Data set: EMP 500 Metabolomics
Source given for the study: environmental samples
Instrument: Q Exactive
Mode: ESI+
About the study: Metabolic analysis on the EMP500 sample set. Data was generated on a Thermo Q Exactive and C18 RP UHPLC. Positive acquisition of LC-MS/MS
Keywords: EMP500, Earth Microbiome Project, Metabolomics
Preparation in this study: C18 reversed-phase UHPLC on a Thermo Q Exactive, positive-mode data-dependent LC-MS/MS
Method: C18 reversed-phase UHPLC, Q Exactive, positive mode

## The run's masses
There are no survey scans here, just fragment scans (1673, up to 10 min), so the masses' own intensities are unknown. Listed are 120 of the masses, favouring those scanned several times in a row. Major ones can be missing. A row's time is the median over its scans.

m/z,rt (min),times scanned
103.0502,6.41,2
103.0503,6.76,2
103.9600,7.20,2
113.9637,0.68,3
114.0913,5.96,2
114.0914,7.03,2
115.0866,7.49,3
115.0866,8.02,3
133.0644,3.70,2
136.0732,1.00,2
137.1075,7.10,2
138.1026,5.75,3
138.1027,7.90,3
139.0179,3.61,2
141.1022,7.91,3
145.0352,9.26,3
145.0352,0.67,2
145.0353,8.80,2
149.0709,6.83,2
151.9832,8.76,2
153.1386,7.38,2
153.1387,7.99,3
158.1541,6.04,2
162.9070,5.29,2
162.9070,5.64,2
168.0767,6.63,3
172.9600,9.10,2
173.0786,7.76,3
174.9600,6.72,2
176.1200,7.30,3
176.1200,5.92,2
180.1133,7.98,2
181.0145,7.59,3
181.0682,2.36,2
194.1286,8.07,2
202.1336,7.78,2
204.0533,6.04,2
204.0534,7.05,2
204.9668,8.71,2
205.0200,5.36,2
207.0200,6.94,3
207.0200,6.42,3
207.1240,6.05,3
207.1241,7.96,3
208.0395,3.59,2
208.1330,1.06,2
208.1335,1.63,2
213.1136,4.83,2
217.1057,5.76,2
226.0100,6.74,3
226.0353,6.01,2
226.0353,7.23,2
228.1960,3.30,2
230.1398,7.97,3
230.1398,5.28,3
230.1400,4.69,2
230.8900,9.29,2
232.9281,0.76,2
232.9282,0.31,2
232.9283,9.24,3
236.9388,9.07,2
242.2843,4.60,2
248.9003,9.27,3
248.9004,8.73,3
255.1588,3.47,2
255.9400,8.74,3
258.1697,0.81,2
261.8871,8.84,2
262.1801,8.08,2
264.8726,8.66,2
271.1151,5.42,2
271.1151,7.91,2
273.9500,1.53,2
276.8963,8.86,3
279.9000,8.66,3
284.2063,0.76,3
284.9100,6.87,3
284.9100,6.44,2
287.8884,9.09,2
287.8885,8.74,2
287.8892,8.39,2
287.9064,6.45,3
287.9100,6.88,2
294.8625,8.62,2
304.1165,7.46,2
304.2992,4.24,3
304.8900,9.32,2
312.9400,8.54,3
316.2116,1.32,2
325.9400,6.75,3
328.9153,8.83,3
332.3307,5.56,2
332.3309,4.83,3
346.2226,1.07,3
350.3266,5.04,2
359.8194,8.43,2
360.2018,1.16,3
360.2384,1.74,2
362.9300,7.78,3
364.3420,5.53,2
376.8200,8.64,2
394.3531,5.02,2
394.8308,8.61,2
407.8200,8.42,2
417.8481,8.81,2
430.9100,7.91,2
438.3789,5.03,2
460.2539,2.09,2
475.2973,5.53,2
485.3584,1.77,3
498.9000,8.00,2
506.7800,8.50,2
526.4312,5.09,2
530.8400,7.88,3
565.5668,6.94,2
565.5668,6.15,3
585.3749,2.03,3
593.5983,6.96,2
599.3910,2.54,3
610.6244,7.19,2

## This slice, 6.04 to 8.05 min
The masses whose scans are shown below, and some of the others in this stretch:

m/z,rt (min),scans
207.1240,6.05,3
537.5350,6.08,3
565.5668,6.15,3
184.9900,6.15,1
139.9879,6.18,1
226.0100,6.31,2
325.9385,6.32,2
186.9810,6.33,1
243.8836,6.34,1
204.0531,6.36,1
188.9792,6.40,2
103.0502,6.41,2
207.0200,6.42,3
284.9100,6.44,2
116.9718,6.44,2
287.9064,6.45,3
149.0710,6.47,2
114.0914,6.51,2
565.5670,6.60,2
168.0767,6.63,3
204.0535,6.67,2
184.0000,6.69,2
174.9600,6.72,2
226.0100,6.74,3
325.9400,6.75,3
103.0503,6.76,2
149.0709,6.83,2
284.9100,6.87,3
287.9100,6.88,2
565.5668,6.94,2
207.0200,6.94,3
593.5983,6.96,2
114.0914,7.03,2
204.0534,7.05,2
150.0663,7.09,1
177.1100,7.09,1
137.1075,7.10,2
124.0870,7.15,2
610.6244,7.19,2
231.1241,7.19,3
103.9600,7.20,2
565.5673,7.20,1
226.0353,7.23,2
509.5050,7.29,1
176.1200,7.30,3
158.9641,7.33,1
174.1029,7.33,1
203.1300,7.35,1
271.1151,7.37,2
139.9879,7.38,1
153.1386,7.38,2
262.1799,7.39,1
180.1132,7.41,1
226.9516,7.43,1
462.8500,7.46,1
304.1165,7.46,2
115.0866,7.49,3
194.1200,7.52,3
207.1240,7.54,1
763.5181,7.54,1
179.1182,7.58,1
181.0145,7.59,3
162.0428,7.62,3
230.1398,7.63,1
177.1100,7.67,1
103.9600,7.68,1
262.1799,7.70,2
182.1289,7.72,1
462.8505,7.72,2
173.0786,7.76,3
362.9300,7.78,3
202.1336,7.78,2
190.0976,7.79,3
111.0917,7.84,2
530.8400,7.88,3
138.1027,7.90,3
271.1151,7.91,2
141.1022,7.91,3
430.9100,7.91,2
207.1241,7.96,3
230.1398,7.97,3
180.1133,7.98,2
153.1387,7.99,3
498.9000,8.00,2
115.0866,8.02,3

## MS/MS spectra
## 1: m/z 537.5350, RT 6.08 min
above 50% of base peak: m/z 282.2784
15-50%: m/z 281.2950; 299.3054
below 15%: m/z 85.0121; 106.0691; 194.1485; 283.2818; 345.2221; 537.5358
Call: Tentatively N-[2-(hexadecanoylamino)ethyl]hexadecanamide, CCCCCCCCCCCCCCCC(=O)NCCNC(=O)CCCCCCCCCCCCCCC or a related isomer (C34H68N2O2, [M+H]+). Confidence 0.68.
Assigned peaks: 537.5358: C34H69N2O2+ (precursor); 299.3054: C18H39N2O+; 282.2784: C18H36NO+; 281.2950: C18H37N2+

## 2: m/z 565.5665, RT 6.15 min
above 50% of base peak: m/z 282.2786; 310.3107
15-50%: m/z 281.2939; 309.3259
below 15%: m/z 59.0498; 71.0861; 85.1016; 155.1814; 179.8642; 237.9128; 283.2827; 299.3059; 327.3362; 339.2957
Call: Likely N-[2-(hexadecanoylamino)ethyl]octadecanamide, CCCCCCCCCCCCCCCCCC(=O)NCCNC(=O)CCCCCCCCCCCCCCC or a close isomer (C36H72N2O2, [M+H]+). Confidence 0.73.
Assigned peaks: 327.3362: C20H43N2O+; 310.3107: C20H40NO+; 309.3259: C20H41N2+; 299.3059: C18H39N2O+; 282.2786: C18H36NO+; 85.1016: C6H13+; 71.0861: C5H11+; 59.0498: C3H7O+

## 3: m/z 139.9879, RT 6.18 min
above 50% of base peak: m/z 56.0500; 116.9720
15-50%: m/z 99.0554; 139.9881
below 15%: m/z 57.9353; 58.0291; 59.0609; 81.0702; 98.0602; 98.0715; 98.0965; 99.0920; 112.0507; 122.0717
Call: Likely inorganic or metal-containing ion. This scan alone may not settle the call. Confidence 0.78.

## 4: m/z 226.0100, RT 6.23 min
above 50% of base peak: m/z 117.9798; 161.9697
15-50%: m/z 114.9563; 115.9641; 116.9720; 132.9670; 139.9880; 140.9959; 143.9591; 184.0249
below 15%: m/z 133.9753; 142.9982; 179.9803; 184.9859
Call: Likely inorganic or metal-containing ion. Confidence 0.80.

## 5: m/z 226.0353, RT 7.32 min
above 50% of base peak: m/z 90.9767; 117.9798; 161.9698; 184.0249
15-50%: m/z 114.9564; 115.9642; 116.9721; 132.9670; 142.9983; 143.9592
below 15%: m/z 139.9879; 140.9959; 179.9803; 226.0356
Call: Likely inorganic or metal-containing ion. Confidence 0.80.

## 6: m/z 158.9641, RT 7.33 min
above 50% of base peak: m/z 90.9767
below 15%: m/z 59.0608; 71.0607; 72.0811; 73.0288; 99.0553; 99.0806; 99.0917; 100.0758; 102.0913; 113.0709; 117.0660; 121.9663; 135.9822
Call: Likely salt cluster ion. This scan alone may not settle the call. Confidence 0.78.

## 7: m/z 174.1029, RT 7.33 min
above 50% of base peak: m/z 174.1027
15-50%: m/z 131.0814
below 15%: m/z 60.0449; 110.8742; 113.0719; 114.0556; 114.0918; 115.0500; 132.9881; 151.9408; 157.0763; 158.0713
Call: Best ion formula, uncertain: C10H12N3+.

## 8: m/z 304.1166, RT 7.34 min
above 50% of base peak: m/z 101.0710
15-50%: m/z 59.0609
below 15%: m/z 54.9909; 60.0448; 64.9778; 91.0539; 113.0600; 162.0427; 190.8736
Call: Fragments with one fitting formula: 101.0710 C4H9N2O+, 59.0609 C2H7N2+.

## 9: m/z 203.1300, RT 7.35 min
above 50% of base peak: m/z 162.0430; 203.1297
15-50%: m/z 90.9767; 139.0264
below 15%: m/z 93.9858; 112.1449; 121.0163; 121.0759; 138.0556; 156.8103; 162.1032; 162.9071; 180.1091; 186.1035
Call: Best ion formula, uncertain: C11H15N4+. This spectrum alone may not be enough to confirm it.

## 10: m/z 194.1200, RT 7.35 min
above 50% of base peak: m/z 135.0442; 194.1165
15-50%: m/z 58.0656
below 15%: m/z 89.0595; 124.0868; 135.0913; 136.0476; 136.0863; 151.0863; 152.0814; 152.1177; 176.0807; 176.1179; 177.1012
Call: Ion C11H16NO2+, likely [M+H]+ of C11H15NO2; structure open. Confidence 0.88.
Assigned peaks: 194.1165: C11H16NO2+ (precursor); 135.0442: C8H7O2+ (C3H9N lost); 58.0656: C3H8N+

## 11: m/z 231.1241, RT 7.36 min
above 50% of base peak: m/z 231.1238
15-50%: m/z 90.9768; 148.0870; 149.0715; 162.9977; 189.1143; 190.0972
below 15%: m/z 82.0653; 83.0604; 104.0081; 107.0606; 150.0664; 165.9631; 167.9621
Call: Ion formula C12H15N4O+; adduct and structure open. This scan alone may not settle the call. Confidence 0.97.
Assigned peaks: 231.1238: C12H15N4O+ (precursor); 190.0972: C10H12N3O+ (C2H3N lost); 189.1143: C10H13N4+ (C2H2O lost); 150.0664: C7H8N3O+ (C5H7N lost); 149.0715: C8H9N2O+ (C4H6N2 lost); 148.0870: C8H10N3+ (C4H5NO lost); 107.0606: C6H7N2+; 83.0604: C4H7N2+; 82.0653: C5H8N+

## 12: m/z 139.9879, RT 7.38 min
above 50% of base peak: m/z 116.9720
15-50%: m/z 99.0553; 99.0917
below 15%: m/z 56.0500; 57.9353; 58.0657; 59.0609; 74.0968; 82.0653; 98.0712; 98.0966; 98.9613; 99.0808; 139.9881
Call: Probably not a sample metabolite as such: nickel adduct ion, NiC4H6N2+. Confidence 0.60.

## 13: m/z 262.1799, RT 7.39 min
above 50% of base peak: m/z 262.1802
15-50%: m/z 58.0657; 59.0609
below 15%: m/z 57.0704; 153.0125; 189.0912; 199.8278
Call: Best ion formula, uncertain: C16H24NO2+. This scan alone may not settle the call. Confidence 0.84.
Assigned peaks: 262.1802: C16H24NO2+ (precursor); 189.0912: C12H13O2+ (C4H11N lost); 58.0657: C3H8N+; 57.0704: C4H9+

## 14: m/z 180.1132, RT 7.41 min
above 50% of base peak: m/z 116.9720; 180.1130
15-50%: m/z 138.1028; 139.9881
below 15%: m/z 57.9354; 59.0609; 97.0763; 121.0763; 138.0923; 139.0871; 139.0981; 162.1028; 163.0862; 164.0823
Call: Ion C9H14N3O+, likely [M+H]+ of C9H13N3O; structure open. Some main peaks are unassigned, so the spectrum may be mixed.

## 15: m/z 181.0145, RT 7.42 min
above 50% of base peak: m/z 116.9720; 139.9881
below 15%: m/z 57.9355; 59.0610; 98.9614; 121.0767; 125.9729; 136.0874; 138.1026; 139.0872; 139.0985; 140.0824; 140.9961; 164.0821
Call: Probably not a sample metabolite as such: nickel adduct ion, NiC6H9N3+. Confidence 0.54.

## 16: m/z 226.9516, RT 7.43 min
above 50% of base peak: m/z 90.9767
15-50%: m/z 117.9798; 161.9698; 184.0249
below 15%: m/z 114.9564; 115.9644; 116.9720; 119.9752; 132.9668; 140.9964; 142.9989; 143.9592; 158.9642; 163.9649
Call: Likely salt cluster ion. Confidence 0.80.

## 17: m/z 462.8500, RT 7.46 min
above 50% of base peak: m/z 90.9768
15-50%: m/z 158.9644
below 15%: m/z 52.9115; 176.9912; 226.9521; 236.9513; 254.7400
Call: Probably not a sample metabolite as such: salt cluster ion, C4H8O10Cl2Na6K+. Confidence 0.87.

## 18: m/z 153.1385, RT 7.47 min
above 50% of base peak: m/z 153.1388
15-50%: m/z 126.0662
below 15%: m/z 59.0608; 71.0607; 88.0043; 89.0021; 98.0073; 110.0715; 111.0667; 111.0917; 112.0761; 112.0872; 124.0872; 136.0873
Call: Best ion formula, uncertain: C9H17N2+.

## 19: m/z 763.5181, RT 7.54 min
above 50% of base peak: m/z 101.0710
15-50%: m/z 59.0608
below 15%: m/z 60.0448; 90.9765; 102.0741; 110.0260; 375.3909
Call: Fragments with one fitting formula: 101.0710 C4H9N2O+, 60.0448 C2H6NO+, 59.0608 C2H7N2+.

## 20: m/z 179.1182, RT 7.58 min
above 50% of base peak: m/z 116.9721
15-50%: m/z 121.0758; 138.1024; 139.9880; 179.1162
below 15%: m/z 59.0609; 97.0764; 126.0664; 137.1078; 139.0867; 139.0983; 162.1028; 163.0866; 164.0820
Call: Fragments with one fitting formula: 139.0867 C7H11N2O+, 138.1024 C7H12N3+, 137.1078 C8H13N2+, 121.0758 C7H9N2+, 97.0764 C5H9N2+, 59.0609 C2H7N2+.

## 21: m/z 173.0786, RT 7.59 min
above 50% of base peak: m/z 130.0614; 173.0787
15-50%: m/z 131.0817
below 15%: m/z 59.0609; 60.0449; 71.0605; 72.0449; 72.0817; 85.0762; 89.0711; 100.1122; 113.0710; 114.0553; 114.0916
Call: Fragments with one fitting formula: 131.0817 C5H11N2O2+.

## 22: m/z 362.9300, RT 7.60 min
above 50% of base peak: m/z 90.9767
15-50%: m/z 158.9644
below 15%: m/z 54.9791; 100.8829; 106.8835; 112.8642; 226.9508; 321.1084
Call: Likely salt cluster ion. Confidence 0.97.

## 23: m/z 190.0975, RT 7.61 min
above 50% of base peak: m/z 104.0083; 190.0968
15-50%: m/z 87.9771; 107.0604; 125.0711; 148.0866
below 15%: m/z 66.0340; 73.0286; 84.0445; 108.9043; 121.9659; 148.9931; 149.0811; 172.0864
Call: Best ion formula, uncertain: C10H12N3O+. Confidence 0.66.
Assigned peaks: 190.0968: C10H12N3O+ (precursor); 172.0864: C10H10N3+ (H2O lost); 148.0866: C8H10N3+ (C2H2O lost); 125.0711: C6H9N2O+ (C4H3N lost); 107.0604: C6H7N2+ (C4H5NO lost); 84.0445: C4H6NO+; 66.0340: C4H4N+
Possible structures for C10H11N3O [M+H]+ (probability): Cc1cc(C)n2c(=O)cc(C)nc2n1 (in silico) 0.11; not listed 0.89

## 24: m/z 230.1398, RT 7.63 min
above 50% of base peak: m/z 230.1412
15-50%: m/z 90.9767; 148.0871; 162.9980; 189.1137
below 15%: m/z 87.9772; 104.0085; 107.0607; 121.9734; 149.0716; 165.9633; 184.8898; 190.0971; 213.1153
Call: Best ion formula, uncertain: C12H16N5+. This scan alone may not settle the call.

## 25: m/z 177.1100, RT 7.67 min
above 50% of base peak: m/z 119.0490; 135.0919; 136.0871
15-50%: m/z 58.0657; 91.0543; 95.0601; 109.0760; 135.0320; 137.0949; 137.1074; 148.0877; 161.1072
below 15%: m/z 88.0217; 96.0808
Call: Fragments with one fitting formula: 109.0760 C6H9N2+, 96.0808 C6H10N+, 95.0601 C5H7N2+, 58.0657 C3H8N+.

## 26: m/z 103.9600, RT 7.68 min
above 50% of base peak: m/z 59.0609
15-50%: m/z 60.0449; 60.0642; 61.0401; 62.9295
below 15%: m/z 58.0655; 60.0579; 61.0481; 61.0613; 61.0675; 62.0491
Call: Not annotated.

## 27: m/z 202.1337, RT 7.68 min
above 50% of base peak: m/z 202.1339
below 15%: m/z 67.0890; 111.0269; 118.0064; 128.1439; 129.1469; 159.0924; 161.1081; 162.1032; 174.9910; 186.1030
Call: Best ion formula, uncertain: C12H16N3+.

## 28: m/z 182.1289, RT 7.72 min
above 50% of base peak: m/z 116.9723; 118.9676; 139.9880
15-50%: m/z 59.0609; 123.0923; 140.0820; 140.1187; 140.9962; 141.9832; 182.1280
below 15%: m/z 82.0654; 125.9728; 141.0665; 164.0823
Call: Ion formula C9H16N3O+; adduct and structure open. This ion alone may not settle the call. Some main peaks are unassigned, so the spectrum may be mixed.

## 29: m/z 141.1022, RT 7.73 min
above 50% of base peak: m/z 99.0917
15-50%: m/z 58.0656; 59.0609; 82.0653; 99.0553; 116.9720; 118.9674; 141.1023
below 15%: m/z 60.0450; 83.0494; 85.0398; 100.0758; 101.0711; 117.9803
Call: Ion C7H13N2O+, likely [M+H]+ of C7H12N2O; structure open. Confidence 0.82.
Assigned peaks: 141.1023: C7H13N2O+ (precursor); 101.0711: C4H9N2O+ (C3H4 lost); 100.0758: C5H10NO+ (C2H3N lost); 99.0917: C5H11N2+ (C2H2O lost); 99.0553: C4H7N2O+ (C3H6 lost); 85.0398: C3H5N2O+ (C4H8 lost); 83.0494: C5H7O+ (C2H6N2 lost); 82.0653: C5H8N+ (C2H5NO lost); 60.0450: C2H6NO+ (C5H7N lost); 59.0609: C2H7N2+ (C5H6O lost); 58.0656: C3H8N+ (C4H5NO lost)

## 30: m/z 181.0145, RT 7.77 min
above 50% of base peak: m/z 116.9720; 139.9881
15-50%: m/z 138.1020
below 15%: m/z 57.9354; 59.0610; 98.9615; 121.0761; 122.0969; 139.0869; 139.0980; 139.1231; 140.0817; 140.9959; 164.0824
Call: Probably not a sample metabolite as such: nickel adduct ion, NiC6H9N3+. Confidence 0.54.

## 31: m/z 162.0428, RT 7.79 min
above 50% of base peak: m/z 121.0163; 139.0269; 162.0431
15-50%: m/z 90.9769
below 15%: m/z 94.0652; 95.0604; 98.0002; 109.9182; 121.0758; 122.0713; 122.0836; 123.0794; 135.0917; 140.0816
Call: Unknown.

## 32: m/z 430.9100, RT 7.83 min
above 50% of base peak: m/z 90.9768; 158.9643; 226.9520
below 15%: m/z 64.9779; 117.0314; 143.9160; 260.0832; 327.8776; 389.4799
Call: Likely salt cluster ion. Confidence 0.80.

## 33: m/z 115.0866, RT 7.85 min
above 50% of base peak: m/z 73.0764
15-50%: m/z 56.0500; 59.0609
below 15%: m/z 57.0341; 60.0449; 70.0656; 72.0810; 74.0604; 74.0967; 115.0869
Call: Ion C5H11N2O+, likely [M+H]+ of C5H10N2O; structure open. Confidence 0.90.
Assigned peaks: 115.0869: C5H11N2O+ (precursor); 74.0604: C3H8NO+ (C2H3N lost); 73.0764: C3H9N2+ (C2H2O lost); 70.0656: C4H8N+ (CH3NO lost); 59.0609: C2H7N2+ (C3H4O lost); 56.0500: C3H6N+ (C2H5NO lost)
Possible structures for C5H10N2O [M+H]+ (probability): N-(1-aminopropylidene)acetamide, CCC(N)=NC(C)=O 0.10; N-ethanimidoyl-N-methylacetamide, CC(=N)N(C)C(C)=O 0.05; not listed 0.85

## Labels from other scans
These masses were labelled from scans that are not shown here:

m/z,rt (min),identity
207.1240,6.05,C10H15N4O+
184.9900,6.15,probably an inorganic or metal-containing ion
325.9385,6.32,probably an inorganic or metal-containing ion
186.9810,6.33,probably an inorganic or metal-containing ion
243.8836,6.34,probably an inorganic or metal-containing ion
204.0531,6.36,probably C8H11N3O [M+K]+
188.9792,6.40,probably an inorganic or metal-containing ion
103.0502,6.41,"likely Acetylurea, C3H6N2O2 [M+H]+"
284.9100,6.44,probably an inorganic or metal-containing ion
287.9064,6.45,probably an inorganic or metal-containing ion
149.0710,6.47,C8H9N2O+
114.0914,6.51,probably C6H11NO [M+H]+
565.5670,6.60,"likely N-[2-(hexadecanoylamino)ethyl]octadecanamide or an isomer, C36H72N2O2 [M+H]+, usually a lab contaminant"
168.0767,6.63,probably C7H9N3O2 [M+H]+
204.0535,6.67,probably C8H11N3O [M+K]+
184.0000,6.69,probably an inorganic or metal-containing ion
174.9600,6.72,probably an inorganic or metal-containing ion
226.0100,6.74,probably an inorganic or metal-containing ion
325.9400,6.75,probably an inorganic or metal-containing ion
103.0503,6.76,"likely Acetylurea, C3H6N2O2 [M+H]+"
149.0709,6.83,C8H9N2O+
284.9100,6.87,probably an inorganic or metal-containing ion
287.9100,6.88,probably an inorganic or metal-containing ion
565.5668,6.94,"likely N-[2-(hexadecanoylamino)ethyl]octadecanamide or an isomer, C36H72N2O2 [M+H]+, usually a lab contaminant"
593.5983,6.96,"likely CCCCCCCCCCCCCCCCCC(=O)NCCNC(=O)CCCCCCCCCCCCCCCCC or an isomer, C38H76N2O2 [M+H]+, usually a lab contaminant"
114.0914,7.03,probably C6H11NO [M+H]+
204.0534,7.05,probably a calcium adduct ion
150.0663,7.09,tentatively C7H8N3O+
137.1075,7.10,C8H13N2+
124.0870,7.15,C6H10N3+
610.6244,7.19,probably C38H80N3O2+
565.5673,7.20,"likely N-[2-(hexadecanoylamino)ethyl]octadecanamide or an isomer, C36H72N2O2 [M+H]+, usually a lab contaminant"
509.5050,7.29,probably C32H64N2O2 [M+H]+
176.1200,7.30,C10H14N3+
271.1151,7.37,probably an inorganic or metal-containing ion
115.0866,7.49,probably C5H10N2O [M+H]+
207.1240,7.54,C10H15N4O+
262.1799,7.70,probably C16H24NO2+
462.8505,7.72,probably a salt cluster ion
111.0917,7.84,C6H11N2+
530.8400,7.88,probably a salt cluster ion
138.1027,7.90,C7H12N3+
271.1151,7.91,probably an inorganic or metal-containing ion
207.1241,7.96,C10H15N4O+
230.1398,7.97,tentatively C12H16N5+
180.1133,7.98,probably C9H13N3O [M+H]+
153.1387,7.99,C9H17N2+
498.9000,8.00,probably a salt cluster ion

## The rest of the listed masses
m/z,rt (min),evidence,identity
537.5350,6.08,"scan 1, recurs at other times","tentatively N-[2-(hexadecanoylamino)ethyl]hexadecanamide or an isomer, C34H68N2O2 [M+H]+, usually a lab contaminant (perhaps background, or a peak's tail)"
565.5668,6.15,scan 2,"likely N-[2-(hexadecanoylamino)ethyl]octadecanamide or an isomer, C36H72N2O2 [M+H]+, usually a lab contaminant"
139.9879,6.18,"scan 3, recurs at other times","probably an inorganic or metal-containing ion (perhaps background, or a peak's tail)"
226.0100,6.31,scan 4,probably an inorganic or metal-containing ion
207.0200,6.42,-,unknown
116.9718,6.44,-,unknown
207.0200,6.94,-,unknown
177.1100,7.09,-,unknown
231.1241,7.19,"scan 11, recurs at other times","probably C12H15N4O+ (perhaps background, or a peak's tail)"
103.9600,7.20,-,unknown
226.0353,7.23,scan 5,probably an inorganic or metal-containing ion
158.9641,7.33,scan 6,probably a salt cluster ion
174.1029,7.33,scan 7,tentatively C10H12N3+
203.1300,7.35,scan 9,tentatively C11H15N4+
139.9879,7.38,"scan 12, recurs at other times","probably a nickel adduct ion (perhaps background, or a peak's tail)"
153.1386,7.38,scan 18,tentatively C9H17N2+
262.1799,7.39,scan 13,tentatively C16H24NO2+
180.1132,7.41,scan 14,probably C9H13N3O [M+H]+ (the spectrum may be mixed)
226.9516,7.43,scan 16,probably a salt cluster ion
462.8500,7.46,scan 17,probably a salt cluster ion
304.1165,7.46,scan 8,unknown
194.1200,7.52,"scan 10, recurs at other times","probably C11H15NO2 [M+H]+ (perhaps background, or a peak's tail)"
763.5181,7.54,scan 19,unknown
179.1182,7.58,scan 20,unknown
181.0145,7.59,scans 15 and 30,probably a nickel adduct ion
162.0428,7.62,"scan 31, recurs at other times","unknown (perhaps background, or a peak's tail)"
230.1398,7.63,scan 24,tentatively C12H16N5+
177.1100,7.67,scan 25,unknown
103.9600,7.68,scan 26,unknown
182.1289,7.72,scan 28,probably C9H16N3O+ (the spectrum may be mixed)
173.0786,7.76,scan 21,unknown
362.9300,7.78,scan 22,probably a salt cluster ion
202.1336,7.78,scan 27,tentatively C12H16N3+
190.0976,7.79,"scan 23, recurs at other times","tentatively C10H12N3O+ (perhaps background, or a peak's tail)"
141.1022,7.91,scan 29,probably C7H12N2O [M+H]+
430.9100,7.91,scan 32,probably a salt cluster ion
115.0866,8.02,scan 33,probably C5H10N2O [M+H]+